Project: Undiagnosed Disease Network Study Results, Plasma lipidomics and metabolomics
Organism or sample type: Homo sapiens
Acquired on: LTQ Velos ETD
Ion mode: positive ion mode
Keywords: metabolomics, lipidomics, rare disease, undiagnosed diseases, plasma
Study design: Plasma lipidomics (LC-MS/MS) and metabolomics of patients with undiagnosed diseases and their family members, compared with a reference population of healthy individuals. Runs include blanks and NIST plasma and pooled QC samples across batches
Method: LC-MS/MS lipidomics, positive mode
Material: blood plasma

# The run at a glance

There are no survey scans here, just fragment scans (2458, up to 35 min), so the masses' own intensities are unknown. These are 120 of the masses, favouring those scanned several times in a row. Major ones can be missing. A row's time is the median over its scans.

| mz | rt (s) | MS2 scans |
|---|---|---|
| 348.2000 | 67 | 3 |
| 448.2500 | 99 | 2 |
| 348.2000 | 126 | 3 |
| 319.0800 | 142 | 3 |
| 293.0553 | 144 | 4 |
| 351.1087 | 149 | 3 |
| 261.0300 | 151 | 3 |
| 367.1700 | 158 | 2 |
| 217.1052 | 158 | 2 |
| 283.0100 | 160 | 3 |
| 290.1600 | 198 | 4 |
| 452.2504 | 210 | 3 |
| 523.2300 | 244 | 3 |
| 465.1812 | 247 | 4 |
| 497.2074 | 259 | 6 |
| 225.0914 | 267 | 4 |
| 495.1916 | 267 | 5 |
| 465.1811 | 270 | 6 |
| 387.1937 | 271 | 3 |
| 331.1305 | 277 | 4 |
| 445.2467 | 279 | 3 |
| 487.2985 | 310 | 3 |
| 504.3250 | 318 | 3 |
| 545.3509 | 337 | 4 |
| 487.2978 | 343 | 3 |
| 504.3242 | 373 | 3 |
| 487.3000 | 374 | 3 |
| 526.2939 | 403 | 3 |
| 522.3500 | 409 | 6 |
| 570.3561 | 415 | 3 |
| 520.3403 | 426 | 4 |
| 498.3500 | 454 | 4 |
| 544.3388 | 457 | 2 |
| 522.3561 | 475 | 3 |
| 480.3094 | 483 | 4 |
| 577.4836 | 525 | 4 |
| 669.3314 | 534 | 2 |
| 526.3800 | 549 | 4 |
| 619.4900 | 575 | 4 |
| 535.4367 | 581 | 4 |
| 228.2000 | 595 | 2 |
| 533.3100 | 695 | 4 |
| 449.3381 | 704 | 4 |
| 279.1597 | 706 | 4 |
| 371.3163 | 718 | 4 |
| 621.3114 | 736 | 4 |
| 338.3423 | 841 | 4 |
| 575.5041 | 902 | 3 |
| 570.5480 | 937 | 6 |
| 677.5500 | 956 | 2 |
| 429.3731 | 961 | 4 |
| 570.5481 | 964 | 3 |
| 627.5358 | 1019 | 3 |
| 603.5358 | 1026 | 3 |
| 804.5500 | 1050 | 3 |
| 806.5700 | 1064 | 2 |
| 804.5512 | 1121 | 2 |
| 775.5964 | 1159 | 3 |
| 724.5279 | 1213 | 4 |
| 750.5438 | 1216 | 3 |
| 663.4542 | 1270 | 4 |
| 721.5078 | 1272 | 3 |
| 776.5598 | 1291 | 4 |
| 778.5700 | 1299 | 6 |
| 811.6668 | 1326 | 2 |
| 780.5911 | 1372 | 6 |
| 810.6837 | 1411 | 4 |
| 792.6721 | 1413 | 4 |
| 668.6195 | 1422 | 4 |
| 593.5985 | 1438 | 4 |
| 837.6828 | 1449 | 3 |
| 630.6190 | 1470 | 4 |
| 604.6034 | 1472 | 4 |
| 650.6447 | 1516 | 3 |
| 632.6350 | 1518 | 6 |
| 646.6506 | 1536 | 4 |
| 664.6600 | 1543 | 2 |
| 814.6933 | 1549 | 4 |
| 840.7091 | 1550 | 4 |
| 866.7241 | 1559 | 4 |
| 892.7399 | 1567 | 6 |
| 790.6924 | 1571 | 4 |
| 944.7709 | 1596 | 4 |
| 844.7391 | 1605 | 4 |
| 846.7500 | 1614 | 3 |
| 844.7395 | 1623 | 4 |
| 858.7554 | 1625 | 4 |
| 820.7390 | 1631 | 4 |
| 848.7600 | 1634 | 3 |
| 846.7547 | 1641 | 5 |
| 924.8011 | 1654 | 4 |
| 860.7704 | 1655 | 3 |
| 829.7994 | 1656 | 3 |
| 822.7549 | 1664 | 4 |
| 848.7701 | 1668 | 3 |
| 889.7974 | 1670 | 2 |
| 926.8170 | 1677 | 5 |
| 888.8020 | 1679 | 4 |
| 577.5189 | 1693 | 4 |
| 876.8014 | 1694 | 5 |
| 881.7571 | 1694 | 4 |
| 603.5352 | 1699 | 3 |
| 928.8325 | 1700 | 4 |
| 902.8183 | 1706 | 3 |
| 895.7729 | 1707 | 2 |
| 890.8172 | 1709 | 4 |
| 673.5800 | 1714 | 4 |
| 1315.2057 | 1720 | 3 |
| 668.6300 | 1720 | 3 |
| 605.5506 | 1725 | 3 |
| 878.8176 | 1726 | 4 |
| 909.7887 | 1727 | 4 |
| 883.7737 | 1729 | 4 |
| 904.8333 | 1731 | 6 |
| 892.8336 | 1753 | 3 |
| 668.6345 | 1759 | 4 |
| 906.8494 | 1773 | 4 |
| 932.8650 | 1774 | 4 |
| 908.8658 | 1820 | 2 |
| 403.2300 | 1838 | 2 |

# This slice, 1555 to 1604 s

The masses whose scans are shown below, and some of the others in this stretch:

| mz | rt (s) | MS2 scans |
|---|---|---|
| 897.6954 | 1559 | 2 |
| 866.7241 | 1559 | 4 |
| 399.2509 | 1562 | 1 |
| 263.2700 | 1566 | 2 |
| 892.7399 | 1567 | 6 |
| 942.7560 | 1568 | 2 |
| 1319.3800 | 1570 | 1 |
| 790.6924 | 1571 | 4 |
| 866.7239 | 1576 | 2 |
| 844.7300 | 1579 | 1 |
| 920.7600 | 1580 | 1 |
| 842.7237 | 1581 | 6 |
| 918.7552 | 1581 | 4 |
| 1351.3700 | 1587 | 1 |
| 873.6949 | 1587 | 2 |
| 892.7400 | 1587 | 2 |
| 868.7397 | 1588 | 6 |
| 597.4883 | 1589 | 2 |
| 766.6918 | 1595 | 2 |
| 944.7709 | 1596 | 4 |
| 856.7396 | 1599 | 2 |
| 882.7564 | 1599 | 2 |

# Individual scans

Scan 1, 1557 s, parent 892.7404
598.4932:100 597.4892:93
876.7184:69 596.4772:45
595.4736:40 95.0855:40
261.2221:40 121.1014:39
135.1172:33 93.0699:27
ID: [M+NH4]+ of TG 54:8, C57H94O6 (rule-based lipid annotation). Sum composition; the individual chains are not resolved.
Assigned peaks:
  93.0699 = C7H9+
  95.0855 = C7H11+
  121.1014 = C9H13+
  135.1172 = C10H15+
  261.2221 = C18H29O+
  595.4736 = C39H63O4+
  597.4892 = C39H65O4+
  876.7184 = C57H96O6+•

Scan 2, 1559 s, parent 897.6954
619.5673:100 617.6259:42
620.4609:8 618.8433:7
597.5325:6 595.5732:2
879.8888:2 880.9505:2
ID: Tentative composition C57H94NaO6+. (p = 0.56).
Assigned peaks:
  617.6259 = C42H81O2+

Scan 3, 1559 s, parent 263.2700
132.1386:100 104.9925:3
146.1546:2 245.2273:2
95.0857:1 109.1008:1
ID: Tentative composition C14H35N2O2+. (p = 0.74).
Assigned peaks:
  132.1386 = C7H18NO+

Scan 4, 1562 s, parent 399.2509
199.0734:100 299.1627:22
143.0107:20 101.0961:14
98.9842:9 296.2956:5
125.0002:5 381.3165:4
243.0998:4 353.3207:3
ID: C18H39O7P, [M+H]+: Tri(butoxyethyl)phosphate or an isomer (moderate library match). CCCCOCCOP(=O)(OCCOCCCC)OCCOCCCC. Class: Organic acids and derivatives > Organic phosphoric acids and derivatives.
Assigned peaks:
  98.9842 = H4O4P+
  101.0961 = C6H13O+
  125.0002 = C2H6O4P+
  143.0107 = C2H8O5P+
  199.0734 = C6H16O5P+
  243.0998 = C8H20O6P+
  299.1627 = C12H28O6P+

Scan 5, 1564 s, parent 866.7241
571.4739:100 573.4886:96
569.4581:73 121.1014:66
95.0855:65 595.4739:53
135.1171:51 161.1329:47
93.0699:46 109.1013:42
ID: Lipid: TG 52:7 (C55H92O6, [M+NH4]+). Sum composition; the individual chains are not resolved.
Assigned peaks:
  93.0699 = C7H9+
  95.0855 = C7H11+
  109.1013 = C8H13+
  121.1014 = C9H13+
  135.1171 = C10H15+
  161.1329 = C12H17+
  569.4581 = C37H61O4+
  571.4739 = C37H63O4+
  573.4886 = C37H65O4+
  595.4739 = C39H63O4+

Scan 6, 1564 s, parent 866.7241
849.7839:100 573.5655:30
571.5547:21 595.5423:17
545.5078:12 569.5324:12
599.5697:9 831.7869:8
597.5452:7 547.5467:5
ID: Tentative composition C55H96NO6+. A better scan would help confirm this. Some main peaks are unassigned, so the spectrum may be mixed.

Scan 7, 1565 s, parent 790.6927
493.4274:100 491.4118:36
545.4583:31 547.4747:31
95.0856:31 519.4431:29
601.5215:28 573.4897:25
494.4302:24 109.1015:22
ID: [M+NH4]+ of TG 46:3, C49H88O6 (rule-based lipid annotation). Sum composition; the individual chains are not resolved.
Assigned peaks:
  95.0856 = C7H11+
  109.1015 = C8H13+
  491.4118 = C31H55O4+
  493.4274 = C31H57O4+
  519.4431 = C33H59O4+
  545.4583 = C35H61O4+
  547.4747 = C35H63O4+
  573.4897 = C37H65O4+
  601.5215 = C39H69O4+

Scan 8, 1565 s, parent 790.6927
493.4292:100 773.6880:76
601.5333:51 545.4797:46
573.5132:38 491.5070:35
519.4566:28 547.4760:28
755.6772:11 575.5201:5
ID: Ion formula C49H92NO6+; adduct and structure open.

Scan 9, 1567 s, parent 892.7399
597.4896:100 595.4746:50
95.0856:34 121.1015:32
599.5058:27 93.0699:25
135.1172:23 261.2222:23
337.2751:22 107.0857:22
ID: Lipid: TG 54:8 (C57H94O6, [M+NH4]+).
Assigned peaks:
  93.0699 = C7H9+
  95.0856 = C7H11+
  107.0857 = C8H11+
  121.1015 = C9H13+
  135.1172 = C10H15+
  261.2222 = C18H29O+
  337.2751 = C21H37O3+
  595.4746 = C39H63O4+
  597.4896 = C39H65O4+
  599.5058 = C39H67O4+

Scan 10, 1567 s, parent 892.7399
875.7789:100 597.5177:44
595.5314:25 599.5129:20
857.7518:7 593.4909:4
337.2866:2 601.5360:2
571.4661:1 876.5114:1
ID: Tentative composition C57H98NO6+. Some main peaks are unassigned, so the spectrum may be mixed.

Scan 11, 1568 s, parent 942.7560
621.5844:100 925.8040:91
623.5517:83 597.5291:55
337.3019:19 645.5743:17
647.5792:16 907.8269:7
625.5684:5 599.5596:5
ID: Tentative composition C61H100NO6+. (p = 0.85).
Assigned peaks:
  597.5291 = C43H67N+•
  599.5596 = C37H75O5+
  621.5844 = C40H77O4+
  647.5792 = C45H75O2+

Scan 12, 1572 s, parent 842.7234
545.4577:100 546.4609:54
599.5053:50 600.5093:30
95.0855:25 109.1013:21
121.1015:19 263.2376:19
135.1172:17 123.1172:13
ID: [M+NH4]+ of TG 50:5, C53H92O6 (rule-based lipid annotation).
Assigned peaks:
  95.0855 = C7H11+
  109.1013 = C8H13+
  121.1015 = C9H13+
  123.1172 = C9H15+
  135.1172 = C10H15+
  263.2376 = C18H31O+
  545.4577 = C35H61O4+
  599.5053 = C39H67O4+

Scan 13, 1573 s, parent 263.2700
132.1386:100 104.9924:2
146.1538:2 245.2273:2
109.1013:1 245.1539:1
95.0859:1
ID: Tentative composition C14H35N2O2+. (p = 0.74).
Assigned peaks:
  132.1386 = C7H18NO+

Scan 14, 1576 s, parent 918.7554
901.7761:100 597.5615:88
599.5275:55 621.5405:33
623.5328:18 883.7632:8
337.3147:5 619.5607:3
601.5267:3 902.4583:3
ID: Tentative composition C59H100NO6+.

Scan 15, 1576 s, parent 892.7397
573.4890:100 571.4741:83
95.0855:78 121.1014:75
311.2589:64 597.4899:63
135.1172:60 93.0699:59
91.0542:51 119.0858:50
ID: [M+NH4]+ of TG 54:8, C57H94O6 (rule-based lipid annotation). Sum composition; the individual chains are not resolved.
Assigned peaks:
  91.0542 = C7H7+
  93.0699 = C7H9+
  95.0855 = C7H11+
  119.0858 = C9H11+
  121.1014 = C9H13+
  135.1172 = C10H15+
  311.2589 = C19H35O3+
  571.4741 = C37H63O4+
  573.4890 = C37H65O4+
  597.4899 = C39H65O4+

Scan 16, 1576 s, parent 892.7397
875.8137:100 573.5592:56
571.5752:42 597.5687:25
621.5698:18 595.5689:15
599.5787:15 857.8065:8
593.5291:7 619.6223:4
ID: Ion formula C57H98NO6+; adduct and structure open. A better scan would help confirm this.

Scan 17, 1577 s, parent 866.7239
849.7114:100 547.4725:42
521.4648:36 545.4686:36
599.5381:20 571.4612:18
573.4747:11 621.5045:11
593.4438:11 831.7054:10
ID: Ion formula C55H96NO6+; adduct and structure open.

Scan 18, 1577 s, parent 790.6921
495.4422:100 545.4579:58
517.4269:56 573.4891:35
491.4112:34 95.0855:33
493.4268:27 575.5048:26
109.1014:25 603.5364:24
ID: [M+NH4]+ of TG 46:3, C49H88O6 (rule-based lipid annotation).
Assigned peaks:
  95.0855 = C7H11+
  109.1014 = C8H13+
  491.4112 = C31H55O4+
  493.4268 = C31H57O4+
  495.4422 = C31H59O4+
  517.4269 = C33H57O4+
  545.4579 = C35H61O4+
  573.4891 = C37H65O4+
  575.5048 = C37H67O4+
  603.5364 = C39H71O4+

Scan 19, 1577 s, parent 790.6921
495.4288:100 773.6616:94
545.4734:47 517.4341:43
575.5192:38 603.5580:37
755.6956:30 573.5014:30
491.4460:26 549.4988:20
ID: Tentative composition C49H92NO6+. A better scan would help confirm this.

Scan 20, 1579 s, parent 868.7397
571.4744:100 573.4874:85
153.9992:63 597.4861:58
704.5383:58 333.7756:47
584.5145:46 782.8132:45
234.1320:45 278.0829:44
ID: Ion formula C55H98NO6+; adduct and structure open.

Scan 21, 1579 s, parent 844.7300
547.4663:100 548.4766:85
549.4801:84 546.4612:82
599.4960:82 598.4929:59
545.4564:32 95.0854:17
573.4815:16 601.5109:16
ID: Tentative composition C53H96NO6+. What was isolated is the M+2 isotope of that ion.

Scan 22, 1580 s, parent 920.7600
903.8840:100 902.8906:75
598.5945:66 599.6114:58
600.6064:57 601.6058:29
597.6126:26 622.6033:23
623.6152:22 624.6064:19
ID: Tentative composition C59H100NO6+. What was isolated is the M+2 isotope of that ion. (p = 0.64)

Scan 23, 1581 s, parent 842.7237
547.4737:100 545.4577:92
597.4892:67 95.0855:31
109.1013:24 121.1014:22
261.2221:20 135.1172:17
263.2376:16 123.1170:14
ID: Lipid: TG 50:5 (C53H92O6, [M+NH4]+). Sum composition; the individual chains are not resolved.
Assigned peaks:
  95.0855 = C7H11+
  109.1013 = C8H13+
  121.1014 = C9H13+
  123.1170 = C9H15+
  135.1172 = C10H15+
  261.2221 = C18H29O+
  263.2376 = C18H31O+
  545.4577 = C35H61O4+
  547.4737 = C35H63O4+
  597.4892 = C39H65O4+

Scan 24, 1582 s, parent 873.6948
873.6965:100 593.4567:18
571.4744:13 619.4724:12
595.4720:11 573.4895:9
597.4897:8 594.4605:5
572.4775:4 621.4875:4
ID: Tentative composition C55H94NaO6+.
Assigned peaks:
  571.4744 = C37H63O4+
  573.4895 = C37H65O4+
  597.4897 = C39H65O4+
  873.6965 = C55H94NaO6+ precursor

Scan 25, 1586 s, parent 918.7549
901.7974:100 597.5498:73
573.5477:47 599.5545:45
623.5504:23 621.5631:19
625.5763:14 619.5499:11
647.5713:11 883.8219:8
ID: Tentative composition C59H100NO6+. A better scan would help confirm this. (p = 0.85).
Assigned peaks:
  573.5477 = C35H73O5+
  597.5498 = C40H71NO2+•
  599.5545 = C44H71+
  621.5631 = C43H73O2+
  625.5763 = C39H77O5+

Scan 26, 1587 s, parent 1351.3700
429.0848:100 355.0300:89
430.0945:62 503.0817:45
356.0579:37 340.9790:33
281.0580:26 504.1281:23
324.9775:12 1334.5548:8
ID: Likely siloxane background ion. A better scan would help confirm this. (p = 0.93)

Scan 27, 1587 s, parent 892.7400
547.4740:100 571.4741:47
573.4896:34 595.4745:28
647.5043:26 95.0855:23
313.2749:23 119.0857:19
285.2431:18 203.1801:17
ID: Level 3: TG 54:8 | C57H94O6 | [M+NH4]+.
Assigned peaks:
  95.0855 = C7H11+
  119.0857 = C9H11+
  203.1801 = C15H23+
  285.2431 = C17H33O3+
  313.2749 = C19H37O3+
  547.4740 = C35H63O4+
  571.4741 = C37H63O4+
  573.4896 = C37H65O4+
  595.4745 = C39H63O4+
  647.5043 = C43H67O4+

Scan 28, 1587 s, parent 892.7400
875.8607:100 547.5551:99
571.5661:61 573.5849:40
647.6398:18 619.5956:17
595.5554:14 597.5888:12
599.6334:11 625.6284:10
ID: Tentative composition C57H98NO6+.

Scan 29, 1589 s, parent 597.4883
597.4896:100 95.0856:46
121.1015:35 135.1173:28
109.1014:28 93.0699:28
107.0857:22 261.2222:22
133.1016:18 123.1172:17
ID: Tentative composition C39H65O4+.
Assigned peaks:
  93.0699 = C7H9+
  95.0856 = C7H11+
  107.0857 = C8H11+
  109.1014 = C8H13+
  121.1015 = C9H13+
  123.1172 = C9H15+
  133.1016 = C10H13+
  135.1173 = C10H15+
  261.2222 = C18H29O+
  597.4896 = C39H65O4+ precursor

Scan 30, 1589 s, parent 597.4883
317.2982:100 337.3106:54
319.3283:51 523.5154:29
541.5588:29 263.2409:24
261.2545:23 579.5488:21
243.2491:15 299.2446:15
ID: Tentative composition C39H65O4+. A better scan would help confirm this.

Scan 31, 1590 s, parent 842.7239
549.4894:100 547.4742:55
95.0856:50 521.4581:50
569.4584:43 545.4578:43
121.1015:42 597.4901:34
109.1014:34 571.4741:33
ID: Lipid: TG 50:5 (C53H92O6, [M+NH4]+). Sum composition; the individual chains are not resolved.
Assigned peaks:
  95.0856 = C7H11+
  109.1014 = C8H13+
  121.1015 = C9H13+
  521.4581 = C33H61O4+
  545.4578 = C35H61O4+
  547.4742 = C35H63O4+
  549.4894 = C35H65O4+
  569.4584 = C37H61O4+
  571.4741 = C37H63O4+
  597.4901 = C39H65O4+

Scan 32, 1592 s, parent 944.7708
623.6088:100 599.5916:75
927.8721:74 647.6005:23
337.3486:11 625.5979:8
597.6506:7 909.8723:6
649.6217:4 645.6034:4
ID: Tentative composition C61H102NO6+. A better scan would help confirm this.

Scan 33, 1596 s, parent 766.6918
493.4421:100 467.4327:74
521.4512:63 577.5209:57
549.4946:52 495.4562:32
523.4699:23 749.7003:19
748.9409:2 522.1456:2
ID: Ion formula C47H92NO6+; adduct and structure open.

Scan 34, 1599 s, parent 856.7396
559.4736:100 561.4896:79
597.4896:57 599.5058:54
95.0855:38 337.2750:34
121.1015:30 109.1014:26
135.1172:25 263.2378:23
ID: Level 3: TG 51:5 | C54H94O6 | [M+NH4]+. Sum composition; the individual chains are not resolved.
Assigned peaks:
  95.0855 = C7H11+
  109.1014 = C8H13+
  121.1015 = C9H13+
  135.1172 = C10H15+
  263.2378 = C18H31O+
  337.2750 = C21H37O3+
  559.4736 = C36H63O4+
  561.4896 = C36H65O4+
  597.4896 = C39H65O4+
  599.5058 = C39H67O4+

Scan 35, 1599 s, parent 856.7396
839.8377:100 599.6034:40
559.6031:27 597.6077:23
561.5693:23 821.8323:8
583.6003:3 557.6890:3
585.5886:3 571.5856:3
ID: Tentative composition C54H98NO6+.

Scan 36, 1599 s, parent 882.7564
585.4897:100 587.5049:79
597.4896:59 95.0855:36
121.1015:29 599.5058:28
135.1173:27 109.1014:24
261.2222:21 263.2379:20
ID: [M+NH4]+ of TG 53:6, C56H96O6 (rule-based lipid annotation). Sum composition; the individual chains are not resolved.
Assigned peaks:
  95.0855 = C7H11+
  109.1014 = C8H13+
  121.1015 = C9H13+
  135.1173 = C10H15+
  261.2222 = C18H29O+
  263.2379 = C18H31O+
  585.4897 = C38H65O4+
  587.5049 = C38H67O4+
  597.4896 = C39H65O4+
  599.5058 = C39H67O4+

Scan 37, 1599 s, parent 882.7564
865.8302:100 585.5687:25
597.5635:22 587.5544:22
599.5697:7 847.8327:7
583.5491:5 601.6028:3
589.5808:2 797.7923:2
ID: Tentative composition C56H100NO6+. Some main peaks are unassigned, so the spectrum may be mixed.

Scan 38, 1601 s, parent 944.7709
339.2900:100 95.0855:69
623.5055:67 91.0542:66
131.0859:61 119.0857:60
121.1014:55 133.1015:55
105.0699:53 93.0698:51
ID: Lipid: TG 58:10 (C61H98O6, [M+NH4]+). Only the total of carbons and double bonds is known.
Assigned peaks:
  91.0542 = C7H7+
  93.0698 = C7H9+
  95.0855 = C7H11+
  105.0699 = C8H9+
  119.0857 = C9H11+
  121.1014 = C9H13+
  131.0859 = C10H11+
  133.1015 = C10H13+
  339.2900 = C21H39O3+
  623.5055 = C41H67O4+

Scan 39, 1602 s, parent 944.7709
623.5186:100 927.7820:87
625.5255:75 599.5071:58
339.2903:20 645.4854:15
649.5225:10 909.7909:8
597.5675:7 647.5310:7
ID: Ion formula C61H102NO6+; adduct and structure open. (p = 1.00). Class: Glycerolipids.
Assigned peaks:
  339.2903 = C21H39O3+
  623.5186 = C45H67O+
  625.5255 = C44H67NO+•
  649.5225 = C43H69O4+

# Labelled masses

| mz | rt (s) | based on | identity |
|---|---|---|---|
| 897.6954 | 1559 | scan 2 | tentatively C57H94NaO6+ |
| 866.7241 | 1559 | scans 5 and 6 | TG 52:7, C55H92O6 [M+NH4]+ |
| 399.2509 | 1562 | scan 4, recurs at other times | tentatively Tri(butoxyethyl)phosphate or an isomer, C18H39O7P [M+H]+, usually a lab contaminant (perhaps background, or a peak's tail) |
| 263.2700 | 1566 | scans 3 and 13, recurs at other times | tentatively C14H35N2O2+ (perhaps background, or a peak's tail) |
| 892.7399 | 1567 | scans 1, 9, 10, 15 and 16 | TG 54:8, C57H94O6 [M+NH4]+ |
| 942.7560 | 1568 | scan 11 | tentatively C61H100NO6+ |
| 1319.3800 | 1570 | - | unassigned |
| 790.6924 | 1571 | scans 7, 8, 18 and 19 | TG 46:3, C49H88O6 [M+NH4]+ |
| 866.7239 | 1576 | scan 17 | probably C55H96NO6+ |
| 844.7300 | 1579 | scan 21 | perhaps an isotope peak of C53H96NO6+ |
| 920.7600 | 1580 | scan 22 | perhaps an isotope peak of C59H100NO6+ |
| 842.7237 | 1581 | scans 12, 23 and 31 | TG 50:5, C53H92O6 [M+NH4]+ |
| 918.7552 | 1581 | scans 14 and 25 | tentatively C59H100NO6+ |
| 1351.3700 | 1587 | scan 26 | probably a siloxane background ion |
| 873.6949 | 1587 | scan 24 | tentatively C55H94NaO6+ |
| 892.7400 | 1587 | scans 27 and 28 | TG 54:8, C57H94O6 [M+NH4]+ |
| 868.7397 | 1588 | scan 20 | probably C55H98NO6+ |
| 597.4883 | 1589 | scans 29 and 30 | tentatively C39H65O4+ |
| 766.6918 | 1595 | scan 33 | probably C47H92NO6+ |
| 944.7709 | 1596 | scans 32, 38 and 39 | TG 58:10, C61H98O6 [M+NH4]+ |
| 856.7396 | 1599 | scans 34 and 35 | TG 51:5, C54H94O6 [M+NH4]+ |
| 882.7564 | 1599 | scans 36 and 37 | TG 53:6, C56H96O6 [M+NH4]+ |